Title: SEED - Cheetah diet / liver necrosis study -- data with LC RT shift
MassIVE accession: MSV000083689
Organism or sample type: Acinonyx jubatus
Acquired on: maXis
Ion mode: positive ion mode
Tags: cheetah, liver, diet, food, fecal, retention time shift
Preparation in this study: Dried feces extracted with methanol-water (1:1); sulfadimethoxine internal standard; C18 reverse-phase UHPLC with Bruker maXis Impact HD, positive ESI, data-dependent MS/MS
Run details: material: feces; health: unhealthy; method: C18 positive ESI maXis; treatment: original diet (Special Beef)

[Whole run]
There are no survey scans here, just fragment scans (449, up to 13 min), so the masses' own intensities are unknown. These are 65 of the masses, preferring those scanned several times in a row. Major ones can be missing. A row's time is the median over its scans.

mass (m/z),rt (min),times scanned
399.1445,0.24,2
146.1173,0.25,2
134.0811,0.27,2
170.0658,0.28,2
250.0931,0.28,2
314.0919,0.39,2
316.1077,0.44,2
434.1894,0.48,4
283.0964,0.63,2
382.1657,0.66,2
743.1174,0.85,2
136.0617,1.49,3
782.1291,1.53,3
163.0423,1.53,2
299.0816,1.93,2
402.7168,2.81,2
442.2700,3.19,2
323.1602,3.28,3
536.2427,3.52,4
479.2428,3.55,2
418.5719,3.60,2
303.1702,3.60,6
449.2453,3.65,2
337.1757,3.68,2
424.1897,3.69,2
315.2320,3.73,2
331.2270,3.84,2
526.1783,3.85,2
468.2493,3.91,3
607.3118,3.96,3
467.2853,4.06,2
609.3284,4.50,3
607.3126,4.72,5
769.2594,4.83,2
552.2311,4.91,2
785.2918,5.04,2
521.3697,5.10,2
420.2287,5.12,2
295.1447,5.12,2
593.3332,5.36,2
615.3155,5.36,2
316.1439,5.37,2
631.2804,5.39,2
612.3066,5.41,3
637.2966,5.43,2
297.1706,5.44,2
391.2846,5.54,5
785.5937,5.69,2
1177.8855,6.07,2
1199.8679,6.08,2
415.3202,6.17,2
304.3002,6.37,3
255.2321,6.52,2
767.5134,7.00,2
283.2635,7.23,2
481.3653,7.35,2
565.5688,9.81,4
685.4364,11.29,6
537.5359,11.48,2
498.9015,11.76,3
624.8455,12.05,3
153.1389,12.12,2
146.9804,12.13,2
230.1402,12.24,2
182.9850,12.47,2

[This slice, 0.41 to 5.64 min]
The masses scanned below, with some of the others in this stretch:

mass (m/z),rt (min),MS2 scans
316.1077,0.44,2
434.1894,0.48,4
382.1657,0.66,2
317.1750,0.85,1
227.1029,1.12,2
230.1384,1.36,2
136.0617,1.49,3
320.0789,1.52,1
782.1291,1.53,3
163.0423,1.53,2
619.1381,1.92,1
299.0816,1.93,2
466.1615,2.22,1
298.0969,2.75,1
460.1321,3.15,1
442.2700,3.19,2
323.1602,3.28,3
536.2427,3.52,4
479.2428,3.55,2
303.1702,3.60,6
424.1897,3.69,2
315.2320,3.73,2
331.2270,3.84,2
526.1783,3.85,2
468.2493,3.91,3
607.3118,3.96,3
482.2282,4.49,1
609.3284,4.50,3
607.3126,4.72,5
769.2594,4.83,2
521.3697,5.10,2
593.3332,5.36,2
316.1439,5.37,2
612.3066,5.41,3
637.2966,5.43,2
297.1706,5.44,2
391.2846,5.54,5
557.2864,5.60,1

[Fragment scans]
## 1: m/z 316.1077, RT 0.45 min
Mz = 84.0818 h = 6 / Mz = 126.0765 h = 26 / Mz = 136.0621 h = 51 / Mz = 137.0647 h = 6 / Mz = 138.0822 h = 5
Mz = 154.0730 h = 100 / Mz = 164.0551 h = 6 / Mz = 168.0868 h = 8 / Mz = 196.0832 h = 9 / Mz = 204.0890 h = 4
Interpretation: Formula: undetermined. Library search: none.

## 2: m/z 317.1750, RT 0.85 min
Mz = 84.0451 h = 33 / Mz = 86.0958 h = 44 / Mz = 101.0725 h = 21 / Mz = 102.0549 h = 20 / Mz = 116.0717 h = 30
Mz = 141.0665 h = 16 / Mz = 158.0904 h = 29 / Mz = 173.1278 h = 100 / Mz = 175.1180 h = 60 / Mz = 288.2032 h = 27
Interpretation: By mass alone: 102.0549 C4H8NO2+, 86.0958 C5H12N+, 84.0451 C4H6NO+. Formula: undetermined. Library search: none.

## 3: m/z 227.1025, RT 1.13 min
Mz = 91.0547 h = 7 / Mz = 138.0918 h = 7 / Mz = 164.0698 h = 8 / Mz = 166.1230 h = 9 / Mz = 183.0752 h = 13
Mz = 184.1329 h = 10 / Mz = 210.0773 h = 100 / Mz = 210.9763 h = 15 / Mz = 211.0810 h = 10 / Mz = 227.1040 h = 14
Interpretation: Best ion formula, uncertain: C10H15N2O4+. Another ion of the same compound would help confirm this.

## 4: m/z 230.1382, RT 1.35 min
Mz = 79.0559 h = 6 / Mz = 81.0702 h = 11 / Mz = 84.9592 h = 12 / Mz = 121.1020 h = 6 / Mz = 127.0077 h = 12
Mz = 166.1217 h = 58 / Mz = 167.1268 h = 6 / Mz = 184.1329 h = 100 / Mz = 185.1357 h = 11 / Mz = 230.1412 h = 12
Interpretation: Best ion formula, uncertain: C11H20NO4+. The call may need more than this one scan. (p = 0.61).
Peak assignments: 230.1412 C11H20NO4+ precursor; 184.1329 C10H18NO2+ (loss of CH2O2); 166.1217 C10H16NO+ (loss of CH2O2 + H2O); 121.1020 C9H13+; 81.0702 C6H9+

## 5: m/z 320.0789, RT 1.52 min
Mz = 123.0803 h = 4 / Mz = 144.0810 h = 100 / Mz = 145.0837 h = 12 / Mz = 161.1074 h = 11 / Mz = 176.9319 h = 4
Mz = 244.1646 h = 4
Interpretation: By mass alone: 161.1074 C10H13N2+, 144.0810 C10H10N+. Formula: undetermined. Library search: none.

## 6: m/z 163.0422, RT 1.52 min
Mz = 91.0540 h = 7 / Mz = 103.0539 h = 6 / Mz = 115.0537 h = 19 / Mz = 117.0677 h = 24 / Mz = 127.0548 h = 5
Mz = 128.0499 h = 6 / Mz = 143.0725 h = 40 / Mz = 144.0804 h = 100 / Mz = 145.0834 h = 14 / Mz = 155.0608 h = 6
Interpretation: Formula: undetermined. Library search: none.

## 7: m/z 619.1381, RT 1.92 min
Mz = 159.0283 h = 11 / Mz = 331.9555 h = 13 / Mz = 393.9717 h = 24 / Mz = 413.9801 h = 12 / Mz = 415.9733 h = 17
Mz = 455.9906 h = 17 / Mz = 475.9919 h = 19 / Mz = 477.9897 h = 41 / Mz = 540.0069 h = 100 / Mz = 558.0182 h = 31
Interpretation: Best ion formula, uncertain: C22H28N8NaO8S2+. Much of the strong signal is not assigned to this ion.

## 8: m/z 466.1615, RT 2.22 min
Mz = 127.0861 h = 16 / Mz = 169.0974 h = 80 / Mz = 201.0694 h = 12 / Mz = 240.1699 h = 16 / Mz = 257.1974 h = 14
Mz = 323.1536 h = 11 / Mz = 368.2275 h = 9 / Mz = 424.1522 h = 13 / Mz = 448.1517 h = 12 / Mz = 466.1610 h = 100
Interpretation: Mass differences fit H2O to 448.1517, C2H2O to 424.1522. Formula candidates: C19H29N3NaO7S+, score 0.54. If right, neutral C19H29N3O7S, [M+Na]+. Assuming C19H29N3NaO7S+: assigned product ions: 448.1517 C19H27N3NaO6S+, 323.1536 C14H27O6S+, 240.1699 C12H22N3O2+, 169.0974 C8H13N2O2+, 127.0861 C6H11N2O+. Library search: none.

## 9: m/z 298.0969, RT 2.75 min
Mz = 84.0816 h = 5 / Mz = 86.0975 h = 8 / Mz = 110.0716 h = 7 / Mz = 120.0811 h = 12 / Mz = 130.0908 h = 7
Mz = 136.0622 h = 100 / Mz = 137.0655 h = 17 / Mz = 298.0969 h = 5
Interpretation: [M+H]+ of C11H15N5O3S; probably 5'-methylthioadenosine, CSCC1OC(n2cnc3c(N)ncnc32)C(O)C1O or a near isomer. (p = 0.75). Likely class: 5'-deoxyribonucleosides.
Peak assignments: 298.0969 C11H16N5O3S+ precursor; 136.0622 C5H6N5+; 120.0811 C8H10N+; 110.0716 C5H8N3+; 84.0816 C5H10N+
Candidates for C11H15N5O3S [M+H]+, with the chance of each: 5'-methylthioadenosine, CSCC1OC(n2cnc3c(N)ncnc32)C(O)C1O: 38%; none of these: 62%

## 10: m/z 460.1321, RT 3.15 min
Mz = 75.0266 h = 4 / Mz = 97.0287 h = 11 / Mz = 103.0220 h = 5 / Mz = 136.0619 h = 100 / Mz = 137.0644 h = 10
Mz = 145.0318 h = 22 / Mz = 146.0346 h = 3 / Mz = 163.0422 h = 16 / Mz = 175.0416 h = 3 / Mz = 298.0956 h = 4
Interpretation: By mass alone: 136.0619 C5H6N5+, 97.0287 C5H5O2+. Formula: undetermined. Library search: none.

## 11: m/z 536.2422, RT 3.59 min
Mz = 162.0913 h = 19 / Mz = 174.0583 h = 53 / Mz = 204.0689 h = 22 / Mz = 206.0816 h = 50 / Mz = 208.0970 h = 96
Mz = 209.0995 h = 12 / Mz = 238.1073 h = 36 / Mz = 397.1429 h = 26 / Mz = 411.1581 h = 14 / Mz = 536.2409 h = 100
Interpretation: Formula candidates: C26H38N3O7S+, score 0.24. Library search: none.

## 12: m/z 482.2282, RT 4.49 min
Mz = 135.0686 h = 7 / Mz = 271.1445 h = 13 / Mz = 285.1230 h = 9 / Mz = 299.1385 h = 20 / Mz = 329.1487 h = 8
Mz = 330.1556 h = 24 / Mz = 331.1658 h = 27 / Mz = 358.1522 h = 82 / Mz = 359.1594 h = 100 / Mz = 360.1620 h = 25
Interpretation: Ion C26H32N3O6+, likely [M+H]+ of C26H31N3O6; structure open. (p = 0.78).
Peak assignments: 359.1594 C19H23N2O5+; 358.1522 C19H22N2O5+•; 331.1658 C18H23N2O4+; 329.1487 C18H21N2O4+; 299.1385 C17H19N2O3+; 285.1230 C16H17N2O3+; 271.1445 C16H19N2O2+

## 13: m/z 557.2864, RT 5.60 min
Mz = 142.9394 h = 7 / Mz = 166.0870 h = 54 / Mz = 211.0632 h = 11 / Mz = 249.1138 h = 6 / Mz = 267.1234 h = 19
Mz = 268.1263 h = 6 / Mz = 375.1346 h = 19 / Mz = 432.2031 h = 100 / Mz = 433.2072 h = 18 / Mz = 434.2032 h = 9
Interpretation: Best ion formula, uncertain: C30H41N2O8+. (p = 0.70).
Peak assignments: 432.2031 C23H30NO7+; 267.1234 C14H19O5+; 211.0632 C13H9NO2+•; 166.0870 C9H12NO2+

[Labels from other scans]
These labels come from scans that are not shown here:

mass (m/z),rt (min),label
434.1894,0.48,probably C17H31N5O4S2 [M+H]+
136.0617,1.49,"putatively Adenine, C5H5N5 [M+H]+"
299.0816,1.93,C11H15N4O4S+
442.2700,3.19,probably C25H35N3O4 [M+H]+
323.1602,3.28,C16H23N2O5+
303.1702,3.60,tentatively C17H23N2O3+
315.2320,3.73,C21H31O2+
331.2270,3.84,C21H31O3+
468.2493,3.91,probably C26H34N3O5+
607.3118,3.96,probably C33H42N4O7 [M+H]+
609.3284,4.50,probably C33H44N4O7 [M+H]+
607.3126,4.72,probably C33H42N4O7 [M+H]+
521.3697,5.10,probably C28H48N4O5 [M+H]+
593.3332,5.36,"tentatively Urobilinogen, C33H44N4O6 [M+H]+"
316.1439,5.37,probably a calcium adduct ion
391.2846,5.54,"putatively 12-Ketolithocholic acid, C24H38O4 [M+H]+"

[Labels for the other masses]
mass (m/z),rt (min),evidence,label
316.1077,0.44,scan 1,not assigned
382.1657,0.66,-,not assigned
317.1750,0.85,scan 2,not assigned
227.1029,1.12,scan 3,tentatively C10H15N2O4+
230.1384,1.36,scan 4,tentatively C11H20NO4+
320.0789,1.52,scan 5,not assigned
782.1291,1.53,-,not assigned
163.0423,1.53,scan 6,not assigned
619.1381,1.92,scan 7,tentatively C22H28N8NaO8S2+ (the spectrum may be mixed)
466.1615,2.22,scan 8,not assigned
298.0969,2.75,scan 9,"likely 5'-methylthioadenosine or an isomer, C11H15N5O3S [M+H]+"
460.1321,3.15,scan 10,not assigned
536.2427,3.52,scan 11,not assigned
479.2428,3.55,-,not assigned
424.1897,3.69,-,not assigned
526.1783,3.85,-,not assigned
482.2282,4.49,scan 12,probably C26H31N3O6 [M+H]+
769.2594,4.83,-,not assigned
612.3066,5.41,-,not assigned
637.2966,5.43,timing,probably [M+2Na-H]+ of the molecule that gives 593.3332 (tentatively Urobilinogen)
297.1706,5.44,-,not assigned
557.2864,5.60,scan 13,tentatively C30H41N2O8+

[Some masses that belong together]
- At 5.36 min, 2 masses probably come from one molecule, tentatively Urobilinogen (C33H44N4O6): 593.3332 [M+H]+ and 637.2966 [M+2Na-H]+.